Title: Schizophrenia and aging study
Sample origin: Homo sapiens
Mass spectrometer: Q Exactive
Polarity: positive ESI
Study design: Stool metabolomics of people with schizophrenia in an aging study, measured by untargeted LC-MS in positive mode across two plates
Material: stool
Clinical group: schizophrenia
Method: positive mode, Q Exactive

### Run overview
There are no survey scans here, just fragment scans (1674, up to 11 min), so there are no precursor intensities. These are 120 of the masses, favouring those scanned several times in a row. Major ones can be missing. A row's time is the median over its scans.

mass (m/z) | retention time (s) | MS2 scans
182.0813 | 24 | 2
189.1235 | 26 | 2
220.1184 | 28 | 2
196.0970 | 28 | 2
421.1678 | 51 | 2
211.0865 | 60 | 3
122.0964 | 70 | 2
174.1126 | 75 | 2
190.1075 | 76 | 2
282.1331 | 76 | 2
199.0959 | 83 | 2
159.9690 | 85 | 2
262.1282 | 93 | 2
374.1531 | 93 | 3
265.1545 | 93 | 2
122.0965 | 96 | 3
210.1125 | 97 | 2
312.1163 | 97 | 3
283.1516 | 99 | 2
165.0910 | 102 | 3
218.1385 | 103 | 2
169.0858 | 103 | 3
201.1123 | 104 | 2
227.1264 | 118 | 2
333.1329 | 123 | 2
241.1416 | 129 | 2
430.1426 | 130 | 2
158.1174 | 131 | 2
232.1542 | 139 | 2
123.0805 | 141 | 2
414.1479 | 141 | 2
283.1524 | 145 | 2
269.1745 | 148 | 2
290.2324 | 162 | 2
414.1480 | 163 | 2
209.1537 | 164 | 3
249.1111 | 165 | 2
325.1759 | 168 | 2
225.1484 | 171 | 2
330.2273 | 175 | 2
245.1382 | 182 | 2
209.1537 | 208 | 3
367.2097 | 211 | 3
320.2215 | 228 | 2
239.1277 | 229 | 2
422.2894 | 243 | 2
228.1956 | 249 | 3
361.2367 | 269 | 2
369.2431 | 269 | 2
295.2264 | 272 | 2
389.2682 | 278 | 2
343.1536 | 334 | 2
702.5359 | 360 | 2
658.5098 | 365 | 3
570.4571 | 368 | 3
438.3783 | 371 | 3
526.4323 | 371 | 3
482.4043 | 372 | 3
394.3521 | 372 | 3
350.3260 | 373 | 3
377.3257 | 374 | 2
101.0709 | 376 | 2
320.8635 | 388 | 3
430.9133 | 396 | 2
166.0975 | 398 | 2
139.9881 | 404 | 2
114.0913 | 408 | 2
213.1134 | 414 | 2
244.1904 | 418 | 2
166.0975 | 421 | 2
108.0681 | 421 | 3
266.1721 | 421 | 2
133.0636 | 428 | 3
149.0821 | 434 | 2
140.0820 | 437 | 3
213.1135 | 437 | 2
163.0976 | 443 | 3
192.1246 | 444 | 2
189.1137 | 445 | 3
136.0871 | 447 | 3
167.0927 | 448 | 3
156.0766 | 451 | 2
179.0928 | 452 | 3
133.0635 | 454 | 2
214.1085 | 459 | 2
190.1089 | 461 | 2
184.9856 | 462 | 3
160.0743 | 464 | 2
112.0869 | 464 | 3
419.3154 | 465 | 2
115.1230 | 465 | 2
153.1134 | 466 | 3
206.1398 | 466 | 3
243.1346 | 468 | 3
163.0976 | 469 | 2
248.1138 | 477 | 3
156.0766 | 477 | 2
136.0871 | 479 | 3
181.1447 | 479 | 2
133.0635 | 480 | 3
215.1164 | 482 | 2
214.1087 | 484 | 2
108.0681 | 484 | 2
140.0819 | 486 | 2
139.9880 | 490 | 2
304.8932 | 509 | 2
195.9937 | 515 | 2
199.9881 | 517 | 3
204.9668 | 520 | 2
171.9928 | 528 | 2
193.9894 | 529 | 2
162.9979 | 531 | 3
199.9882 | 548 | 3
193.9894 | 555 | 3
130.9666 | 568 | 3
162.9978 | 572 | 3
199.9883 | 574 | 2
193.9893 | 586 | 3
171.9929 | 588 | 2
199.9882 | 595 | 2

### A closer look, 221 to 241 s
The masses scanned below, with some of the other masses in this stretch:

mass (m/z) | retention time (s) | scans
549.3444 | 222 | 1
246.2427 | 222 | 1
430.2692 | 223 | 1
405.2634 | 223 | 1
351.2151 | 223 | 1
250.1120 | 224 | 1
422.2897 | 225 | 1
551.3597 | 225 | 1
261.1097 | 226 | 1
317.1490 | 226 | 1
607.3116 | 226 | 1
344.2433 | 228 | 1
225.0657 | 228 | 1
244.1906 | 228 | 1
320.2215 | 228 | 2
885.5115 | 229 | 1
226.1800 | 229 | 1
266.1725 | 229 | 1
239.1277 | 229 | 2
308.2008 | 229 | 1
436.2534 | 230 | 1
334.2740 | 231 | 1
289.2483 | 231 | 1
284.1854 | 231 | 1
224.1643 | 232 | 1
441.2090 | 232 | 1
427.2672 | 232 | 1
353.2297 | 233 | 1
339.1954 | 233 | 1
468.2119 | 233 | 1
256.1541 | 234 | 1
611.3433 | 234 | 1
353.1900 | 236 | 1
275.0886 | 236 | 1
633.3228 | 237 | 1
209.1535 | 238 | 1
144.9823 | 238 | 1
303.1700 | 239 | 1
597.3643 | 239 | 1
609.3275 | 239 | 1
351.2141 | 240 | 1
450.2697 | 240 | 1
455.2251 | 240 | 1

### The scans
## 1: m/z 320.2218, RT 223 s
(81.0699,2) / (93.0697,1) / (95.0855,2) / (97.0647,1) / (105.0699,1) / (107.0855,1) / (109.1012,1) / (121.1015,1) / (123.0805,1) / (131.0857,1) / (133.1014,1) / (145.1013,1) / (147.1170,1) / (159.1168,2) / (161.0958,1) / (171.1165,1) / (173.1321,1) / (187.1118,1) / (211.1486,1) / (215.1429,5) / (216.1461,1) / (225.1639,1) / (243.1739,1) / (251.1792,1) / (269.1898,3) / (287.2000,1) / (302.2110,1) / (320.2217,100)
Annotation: C19H30NO3+; most likely C19H29NO3 as [M+H]+. No structure assigned.
Candidates for C19H29NO3 [M+H]+, with the chance of each:
CC12CCC3C(CC(=NO)C4CC(O)CCC43C)C1CCC2=O (in silico) (0.11)
CC12CCC3C(CC(O)C4CC(=NO)CCC43C)C1CCC2=O (0.09)
CC12CCC(O)CC1=CC(N=O)C1C2CCC2(C)C(O)CCC12 (0.08)
none of these (0.72)
Assigned peaks:
81.0699: C6H9+
93.0697: C7H9+
95.0855: C7H11+
97.0647: C6H9O+
105.0699: C8H9+
107.0855: C8H11+
109.1012: C8H13+
121.1015: C9H13+
123.0805: C8H11O+
131.0857: C10H11+
133.1014: C10H13+
145.1013: C11H13+
147.1170: C11H15+
159.1168: C12H15+
161.0958: C11H13O+
171.1165: C13H15+
173.1321: C13H17+
187.1118: C13H15O+
211.1486: C16H19+
215.1429: C15H19O+
225.1639: C17H21+
243.1739: C17H23O+
302.2110: C19H28NO2+
320.2217: C19H30NO3+ precursor

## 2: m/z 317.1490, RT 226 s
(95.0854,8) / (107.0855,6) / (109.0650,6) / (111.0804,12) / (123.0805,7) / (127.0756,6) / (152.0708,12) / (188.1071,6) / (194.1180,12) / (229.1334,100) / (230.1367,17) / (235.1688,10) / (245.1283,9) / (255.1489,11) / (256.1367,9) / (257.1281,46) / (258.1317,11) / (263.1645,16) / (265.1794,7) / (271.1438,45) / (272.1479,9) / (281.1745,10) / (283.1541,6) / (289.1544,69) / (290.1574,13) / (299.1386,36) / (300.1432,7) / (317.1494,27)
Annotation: C17H21N2O4+; most likely C17H20N2O4 as [M+H]+. No structure assigned.
Candidates for C17H20N2O4 [M+H]+, with the chance of each:
CCC1=C(C)C(=O)NC1=Cc1[nH]c(C=O)c(CCC(=O)O)c1C (in silico) (0.11)
CCC1=C(C)C(=Cc2[nH]c(C=O)c(CCC(=O)O)c2C)NC1=O (in silico) (0.05)
none of these (0.84)
Assigned peaks:
95.0854: C7H11+
107.0855: C8H11+
109.0650: C7H9O+
111.0804: C7H11O+
123.0805: C8H11O+
127.0756: C7H11O2+
152.0708: C8H10NO2+
188.1071: C12H14NO+
194.1180: C11H16NO2+
229.1334: C14H17N2O+
245.1283: C14H17N2O2+
255.1489: C16H19N2O+
257.1281: C15H17N2O2+
271.1438: C16H19N2O2+
289.1544: C16H21N2O3+
299.1386: C17H19N2O3+
317.1494: C17H21N2O4+ precursor

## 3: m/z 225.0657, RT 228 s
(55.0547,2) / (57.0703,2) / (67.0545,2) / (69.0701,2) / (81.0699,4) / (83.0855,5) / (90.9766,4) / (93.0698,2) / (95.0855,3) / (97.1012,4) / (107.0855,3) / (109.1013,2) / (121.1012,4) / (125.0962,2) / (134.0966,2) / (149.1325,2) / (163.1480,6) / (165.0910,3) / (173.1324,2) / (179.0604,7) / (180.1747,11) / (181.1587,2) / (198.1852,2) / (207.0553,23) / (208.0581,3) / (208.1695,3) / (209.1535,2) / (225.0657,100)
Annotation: C13H9N2O2+; most likely C13H8N2O2 as [M+H]+. No structure assigned.

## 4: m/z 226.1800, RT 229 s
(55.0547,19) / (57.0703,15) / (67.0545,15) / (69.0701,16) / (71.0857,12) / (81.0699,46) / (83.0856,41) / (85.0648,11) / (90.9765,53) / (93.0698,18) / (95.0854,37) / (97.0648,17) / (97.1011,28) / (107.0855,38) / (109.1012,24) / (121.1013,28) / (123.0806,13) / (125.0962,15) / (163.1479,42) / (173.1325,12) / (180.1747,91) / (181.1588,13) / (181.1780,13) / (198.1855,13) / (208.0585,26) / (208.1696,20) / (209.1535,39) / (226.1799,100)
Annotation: The ion is C13H24NO2+.
Candidates, with the chance of each:
13-amino-13-oxotridecanoic acid, NC(=O)CCCCCCCCCCCC(=O)O as [M+H-H2O]+ (in silico) (0.09)
azacyclotetradecane-2,14-dione, O=C1CCCCCCCCCCCC(=O)N1 as [M+H]+ (0.03)
12-(methylamino)-12-oxododecanoic acid, CNC(=O)CCCCCCCCCCC(=O)O as [M+H-H2O]+ (0.03)
none of these (0.85)
Assigned peaks:
55.0547: C4H7+
57.0703: C4H9+
67.0545: C5H7+
69.0701: C5H9+
71.0857: C5H11+
81.0699: C6H9+
83.0856: C6H11+
85.0648: C5H9O+
93.0698: C7H9+
95.0854: C7H11+
97.0648: C6H9O+
97.1011: C7H13+
107.0855: C8H11+
109.1012: C8H13+
121.1013: C9H13+
123.0806: C8H11O+
125.0962: C8H13O+
163.1479: C12H19+
173.1325: C13H17+
180.1747: C12H22N+
181.1588: C12H21O+
198.1855: C12H24NO+
208.1696: C13H22NO+
209.1535: C13H21O2+
226.1799: C13H24NO2+ precursor

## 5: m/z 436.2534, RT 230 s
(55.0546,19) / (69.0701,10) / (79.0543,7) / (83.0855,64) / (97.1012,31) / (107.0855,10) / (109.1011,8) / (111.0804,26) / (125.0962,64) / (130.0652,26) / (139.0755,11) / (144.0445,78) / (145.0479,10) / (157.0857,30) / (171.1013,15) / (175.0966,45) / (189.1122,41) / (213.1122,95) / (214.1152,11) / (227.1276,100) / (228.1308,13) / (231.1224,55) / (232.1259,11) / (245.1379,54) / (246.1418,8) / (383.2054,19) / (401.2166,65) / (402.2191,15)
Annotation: The ion is C20H38NO9+.
Assigned peaks:
55.0546: C4H7+
69.0701: C5H9+
79.0543: C6H7+
83.0855: C6H11+
97.1012: C7H13+
107.0855: C8H11+
109.1011: C8H13+
111.0804: C7H11O+
125.0962: C8H13O+
139.0755: C8H11O2+
157.0857: C8H13O3+
171.1013: C9H15O3+
175.0966: C8H15O4+
189.1122: C9H17O4+
213.1122: C11H17O4+
227.1276: C12H19O4+
231.1224: C11H19O5+
245.1379: C12H21O5+
383.2054: C20H31O7+
401.2166: C20H33O8+

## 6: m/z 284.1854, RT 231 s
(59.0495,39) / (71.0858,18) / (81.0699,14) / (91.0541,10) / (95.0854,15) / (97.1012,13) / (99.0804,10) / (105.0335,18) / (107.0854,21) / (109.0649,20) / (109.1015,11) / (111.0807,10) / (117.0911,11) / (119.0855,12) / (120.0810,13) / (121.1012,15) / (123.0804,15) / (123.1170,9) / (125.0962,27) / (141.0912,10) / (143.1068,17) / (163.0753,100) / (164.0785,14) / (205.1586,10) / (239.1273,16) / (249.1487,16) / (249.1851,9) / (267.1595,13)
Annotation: Best ion formula, uncertain: C15H26NO4+.
Assigned peaks:
59.0495: C3H7O+
71.0858: C5H11+
81.0699: C6H9+
91.0541: C7H7+
95.0854: C7H11+
97.1012: C7H13+
99.0804: C6H11O+
105.0335: C7H5O+
107.0854: C8H11+
109.0649: C7H9O+
109.1015: C8H13+
111.0807: C7H11O+
117.0911: C6H13O2+
119.0855: C9H11+
120.0810: C8H10N+
121.1012: C9H13+
123.0804: C8H11O+
123.1170: C9H15+
125.0962: C8H13O+
141.0912: C8H13O2+
143.1068: C8H15O2+
205.1586: C14H21O+
239.1273: C13H19O4+
249.1487: C15H21O3+
267.1595: C15H23O4+

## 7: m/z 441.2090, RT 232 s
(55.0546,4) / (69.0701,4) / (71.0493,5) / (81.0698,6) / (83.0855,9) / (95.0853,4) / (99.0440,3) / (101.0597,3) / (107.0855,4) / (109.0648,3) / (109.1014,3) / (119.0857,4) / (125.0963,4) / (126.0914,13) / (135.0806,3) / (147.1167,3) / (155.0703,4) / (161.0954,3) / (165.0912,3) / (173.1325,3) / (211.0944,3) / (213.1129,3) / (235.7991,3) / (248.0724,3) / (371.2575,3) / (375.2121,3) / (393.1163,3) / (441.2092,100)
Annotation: Best ion formula, uncertain: C20H34NaO9+. This ion alone may not settle the call.
Assigned peaks:
55.0546: C4H7+
69.0701: C5H9+
71.0493: C4H7O+
81.0698: C6H9+
83.0855: C6H11+
95.0853: C7H11+
99.0440: C5H7O2+
101.0597: C5H9O2+
107.0855: C8H11+
109.0648: C7H9O+
109.1014: C8H13+
119.0857: C9H11+
125.0963: C8H13O+
135.0806: C9H11O+
147.1167: C11H15+
155.0703: C8H11O3+
161.0954: C11H13O+
165.0912: C10H13O2+
173.1325: C13H17+
211.0944: C9H16NaO4+
213.1129: C11H17O4+
441.2092: C20H34NaO9+ precursor

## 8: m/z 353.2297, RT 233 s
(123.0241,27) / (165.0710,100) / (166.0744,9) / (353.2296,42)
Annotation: Best ion formula, uncertain: C18H34NaO5+. This scan alone may not settle the call.

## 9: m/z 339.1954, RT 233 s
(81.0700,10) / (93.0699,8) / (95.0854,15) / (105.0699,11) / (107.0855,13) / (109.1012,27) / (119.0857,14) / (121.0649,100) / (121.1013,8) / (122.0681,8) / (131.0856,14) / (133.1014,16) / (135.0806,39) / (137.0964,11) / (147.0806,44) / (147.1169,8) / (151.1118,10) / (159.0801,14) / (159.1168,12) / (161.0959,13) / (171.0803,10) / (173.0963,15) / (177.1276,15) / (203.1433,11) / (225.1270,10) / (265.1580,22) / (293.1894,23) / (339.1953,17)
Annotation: The ion is C22H27O3+. Class: Steroids and steroid derivatives.
Assigned peaks:
81.0700: C6H9+
93.0699: C7H9+
95.0854: C7H11+
105.0699: C8H9+
107.0855: C8H11+
109.1012: C8H13+
119.0857: C9H11+
121.0649: C8H9O+
121.1013: C9H13+
131.0856: C10H11+
133.1014: C10H13+
135.0806: C9H11O+
137.0964: C9H13O+
147.0806: C10H11O+
147.1169: C11H15+
151.1118: C10H15O+
159.0801: C11H11O+
159.1168: C12H15+
161.0959: C11H13O+
171.0803: C12H11O+
173.0963: C12H13O+
177.1276: C12H17O+
203.1433: C14H19O+
225.1270: C16H17O+
265.1580: C19H21O+
293.1894: C21H25O+
339.1953: C22H27O3+ precursor

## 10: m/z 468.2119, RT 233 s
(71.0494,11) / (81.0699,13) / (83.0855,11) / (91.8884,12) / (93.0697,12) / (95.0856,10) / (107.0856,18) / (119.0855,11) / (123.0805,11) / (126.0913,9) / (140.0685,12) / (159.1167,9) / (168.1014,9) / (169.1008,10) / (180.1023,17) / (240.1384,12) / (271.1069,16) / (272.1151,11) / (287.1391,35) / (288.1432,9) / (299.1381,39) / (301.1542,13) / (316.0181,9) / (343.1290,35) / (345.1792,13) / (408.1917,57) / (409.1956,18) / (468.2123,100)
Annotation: C25H30N3O6+; most likely C25H29N3O6 as [M+H]+. No structure assigned. Class: Tetrapyrroles and derivatives. This scan alone may not settle the call.
Assigned peaks:
71.0494: C4H7O+
81.0699: C6H9+
83.0855: C6H11+
93.0697: C7H9+
95.0856: C7H11+
107.0856: C8H11+
119.0855: C9H11+
123.0805: C8H11O+
126.0913: C7H12NO+
159.1167: C12H15+
168.1014: C9H14NO2+
169.1008: C13H13+
180.1023: C10H14NO2+
240.1384: C16H18NO+
271.1069: C15H15N2O3+
272.1151: C15H16N2O3+•
287.1391: C16H19N2O3+
299.1381: C17H19N2O3+
301.1542: C17H21N2O3+
343.1290: C18H19N2O5+
408.1917: C23H26N3O4+
468.2123: C25H30N3O6+ precursor

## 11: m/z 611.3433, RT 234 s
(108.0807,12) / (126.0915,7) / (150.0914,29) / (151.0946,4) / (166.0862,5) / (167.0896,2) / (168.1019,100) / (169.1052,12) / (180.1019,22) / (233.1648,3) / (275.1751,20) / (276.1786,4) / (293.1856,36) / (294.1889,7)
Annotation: Best ion formula, uncertain: C33H47N4O7+. Class: Tetrapyrroles and derivatives.
Assigned peaks:
108.0807: C7H10N+
126.0915: C7H12NO+
150.0914: C9H12NO+
166.0862: C9H12NO2+
168.1019: C9H14NO2+
180.1019: C10H14NO2+
275.1751: C16H23N2O2+
293.1856: C16H25N2O3+

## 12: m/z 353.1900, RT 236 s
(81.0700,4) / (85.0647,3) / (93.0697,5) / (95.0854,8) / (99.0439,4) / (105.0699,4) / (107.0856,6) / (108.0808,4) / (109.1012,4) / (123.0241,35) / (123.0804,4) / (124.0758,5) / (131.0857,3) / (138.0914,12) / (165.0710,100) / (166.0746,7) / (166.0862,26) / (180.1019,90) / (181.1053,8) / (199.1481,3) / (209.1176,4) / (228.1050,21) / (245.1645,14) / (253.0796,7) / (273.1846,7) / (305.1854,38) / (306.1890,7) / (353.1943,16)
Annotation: By mass alone: 166.0862 C9H12NO2+, 138.0914 C8H12NO+, 107.0856 C8H11+, 95.0854 C7H11+, 93.0697 C7H9+.

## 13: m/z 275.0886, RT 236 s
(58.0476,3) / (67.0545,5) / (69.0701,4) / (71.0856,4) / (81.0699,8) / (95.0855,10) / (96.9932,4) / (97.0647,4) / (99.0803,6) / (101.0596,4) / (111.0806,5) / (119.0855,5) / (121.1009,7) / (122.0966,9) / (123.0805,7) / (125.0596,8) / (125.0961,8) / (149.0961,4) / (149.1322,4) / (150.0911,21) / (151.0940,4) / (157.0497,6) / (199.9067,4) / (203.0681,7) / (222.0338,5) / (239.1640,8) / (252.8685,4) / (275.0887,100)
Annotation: C13H16NaO5+; most likely C13H16O5 as [M+Na]+. No structure assigned. This ion alone may not settle the call.
Assigned peaks:
67.0545: C5H7+
69.0701: C5H9+
71.0856: C5H11+
81.0699: C6H9+
95.0855: C7H11+
97.0647: C6H9O+
99.0803: C6H11O+
101.0596: C5H9O2+
111.0806: C7H11O+
119.0855: C9H11+
121.1009: C9H13+
123.0805: C8H11O+
125.0596: C7H9O2+
125.0961: C8H13O+
149.0961: C10H13O+
157.0497: C7H9O4+
203.0681: C10H12NaO3+
275.0887: C13H16NaO5+ precursor

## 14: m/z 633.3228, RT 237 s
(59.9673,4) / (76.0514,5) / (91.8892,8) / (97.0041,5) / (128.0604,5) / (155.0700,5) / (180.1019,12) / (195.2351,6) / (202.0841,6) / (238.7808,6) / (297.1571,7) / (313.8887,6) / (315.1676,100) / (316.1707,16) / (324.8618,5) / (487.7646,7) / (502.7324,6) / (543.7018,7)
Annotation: Best ion formula, uncertain: C33H46N4NaO7+. This ion alone may not settle the call.
Assigned peaks:
155.0700: C8H11O3+
180.1019: C10H14NO2+
202.0841: C10H13NNaO2+
297.1571: C16H22N2NaO2+
315.1676: C16H24N2NaO3+

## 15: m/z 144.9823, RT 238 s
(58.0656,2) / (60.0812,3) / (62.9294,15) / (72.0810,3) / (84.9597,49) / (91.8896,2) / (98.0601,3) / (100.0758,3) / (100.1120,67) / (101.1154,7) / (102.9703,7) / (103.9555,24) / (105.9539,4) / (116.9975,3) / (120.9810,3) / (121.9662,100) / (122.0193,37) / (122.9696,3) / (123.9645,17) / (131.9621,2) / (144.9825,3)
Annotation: Reads as inorganic or metal-containing ion.

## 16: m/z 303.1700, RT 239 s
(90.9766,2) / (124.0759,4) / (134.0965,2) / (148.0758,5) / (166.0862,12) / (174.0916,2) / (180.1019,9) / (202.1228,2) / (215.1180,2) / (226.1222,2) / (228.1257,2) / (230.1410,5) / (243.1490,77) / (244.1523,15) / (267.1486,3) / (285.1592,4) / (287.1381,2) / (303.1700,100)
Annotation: The ion is C17H23N2O3+.
Assigned peaks:
124.0759: C7H10NO+
148.0758: C9H10NO+
166.0862: C9H12NO2+
180.1019: C10H14NO2+
243.1490: C15H19N2O+
285.1592: C17H21N2O2+
303.1700: C17H23N2O3+ precursor

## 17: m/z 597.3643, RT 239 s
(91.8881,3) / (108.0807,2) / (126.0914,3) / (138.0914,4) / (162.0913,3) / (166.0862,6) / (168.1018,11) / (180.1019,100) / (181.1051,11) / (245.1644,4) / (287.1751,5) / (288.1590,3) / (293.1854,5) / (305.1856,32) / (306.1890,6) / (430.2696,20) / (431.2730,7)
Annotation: Tentatively Stercobilinogen, CCC1C(=O)NC(Cc2[nH]c(Cc3[nH]c(CC4NC(=O)C(C)C4CC)c(C)c3CCC(=O)O)c(CCC(=O)O)c2C)C1C (C33H48N4O6, [M+H]+). Class: Tetrapyrroles and derivatives.
Candidates for C33H48N4O6 [M+H]+, with the chance of each:
Stercobilinogen, CCC1C(=O)NC(Cc2[nH]c(Cc3[nH]c(CC4NC(=O)C(C)C4CC)c(C)c3CCC(=O)O)c(CCC(=O)O)c2C)C1C (0.60)
none of these (0.40)
Assigned peaks:
166.0862: C9H12NO2+
168.1018: C9H14NO2+
180.1019: C10H14NO2+
245.1644: C15H21N2O+
287.1751: C17H23N2O2+
293.1854: C16H25N2O3+
305.1856: C17H25N2O3+
430.2696: C24H36N3O4+

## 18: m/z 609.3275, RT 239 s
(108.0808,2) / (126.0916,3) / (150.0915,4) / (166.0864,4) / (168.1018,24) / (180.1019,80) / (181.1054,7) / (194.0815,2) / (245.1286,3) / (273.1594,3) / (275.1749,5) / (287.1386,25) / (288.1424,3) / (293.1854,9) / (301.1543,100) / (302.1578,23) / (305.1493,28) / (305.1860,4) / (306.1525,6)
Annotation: The ion is C33H45N4O7+. Class: Tetrapyrroles and derivatives.
Assigned peaks:
166.0864: C9H12NO2+
168.1018: C9H14NO2+
180.1019: C10H14NO2+
275.1749: C16H23N2O2+
287.1386: C16H19N2O3+
293.1854: C16H25N2O3+
301.1543: C17H21N2O3+
305.1493: C16H21N2O4+

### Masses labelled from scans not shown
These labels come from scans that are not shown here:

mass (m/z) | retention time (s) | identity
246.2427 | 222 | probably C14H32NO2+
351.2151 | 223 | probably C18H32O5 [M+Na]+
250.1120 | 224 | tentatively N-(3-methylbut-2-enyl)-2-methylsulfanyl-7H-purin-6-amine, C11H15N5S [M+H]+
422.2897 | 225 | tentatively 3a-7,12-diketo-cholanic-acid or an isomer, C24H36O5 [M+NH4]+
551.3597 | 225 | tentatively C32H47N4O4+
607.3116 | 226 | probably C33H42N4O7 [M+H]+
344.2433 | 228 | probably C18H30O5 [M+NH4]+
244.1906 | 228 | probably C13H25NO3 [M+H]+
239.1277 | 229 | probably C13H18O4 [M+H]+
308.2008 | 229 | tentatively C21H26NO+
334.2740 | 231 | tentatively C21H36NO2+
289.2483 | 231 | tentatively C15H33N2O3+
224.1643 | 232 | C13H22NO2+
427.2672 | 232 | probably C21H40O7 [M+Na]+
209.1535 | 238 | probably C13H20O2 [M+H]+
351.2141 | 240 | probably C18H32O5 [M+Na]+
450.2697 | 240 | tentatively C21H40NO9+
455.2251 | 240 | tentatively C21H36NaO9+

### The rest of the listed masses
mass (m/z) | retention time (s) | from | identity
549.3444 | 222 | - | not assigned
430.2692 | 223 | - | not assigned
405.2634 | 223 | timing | probably [M+H]+ of the molecule that gives 422.2897 (tentatively 3a-7,12-diketo-cholanic-acid or an isomer)
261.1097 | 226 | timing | probably [M+Na]+ of the molecule that gives 239.1277 (C13H18O4)
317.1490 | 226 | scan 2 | probably C17H20N2O4 [M+H]+
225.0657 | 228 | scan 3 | probably C13H8N2O2 [M+H]+
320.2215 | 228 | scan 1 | probably C19H29NO3 [M+H]+
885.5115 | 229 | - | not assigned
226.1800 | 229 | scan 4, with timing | probably [M+H-H2O]+ of the molecule that gives 244.1906 (C13H25NO3)
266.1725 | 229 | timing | probably [M+Na]+ of the molecule that gives 244.1906 (C13H25NO3)
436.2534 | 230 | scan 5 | C20H38NO9+
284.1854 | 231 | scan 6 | tentatively C15H26NO4+
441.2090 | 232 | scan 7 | tentatively C20H34NaO9+
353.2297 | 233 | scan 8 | tentatively C18H34NaO5+
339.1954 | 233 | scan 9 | C22H27O3+
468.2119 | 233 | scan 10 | probably C25H29N3O6 [M+H]+
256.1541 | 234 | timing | probably [M+NH4]+ of the molecule that gives 239.1277 (C13H18O4)
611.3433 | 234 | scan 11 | tentatively C33H47N4O7+
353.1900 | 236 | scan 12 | not assigned
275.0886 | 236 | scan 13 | probably C13H16O5 [M+Na]+
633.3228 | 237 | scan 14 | tentatively C33H46N4NaO7+
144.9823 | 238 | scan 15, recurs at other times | probably an inorganic or metal-containing ion (perhaps background, or a peak's tail)
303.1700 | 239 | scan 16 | C17H23N2O3+
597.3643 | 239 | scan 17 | tentatively Stercobilinogen, C33H48N4O6 [M+H]+
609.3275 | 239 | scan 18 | C33H45N4O7+

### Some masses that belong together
- At 225 s, 2 masses probably come from one molecule, tentatively 3a-7,12-diketo-cholanic-acid or an isomer (C24H36O5): 422.2897 [M+NH4]+ and 405.2634 [M+H]+.
- At 228 s, 3 masses probably come from one molecule, C13H25NO3: 244.1906 [M+H]+, 266.1725 [M+Na]+ and 226.1800 [M+H-H2O]+.
- At 229 s, 3 masses probably come from one molecule, C13H18O4: 239.1277 [M+H]+, 261.1097 [M+Na]+ and 256.1541 [M+NH4]+.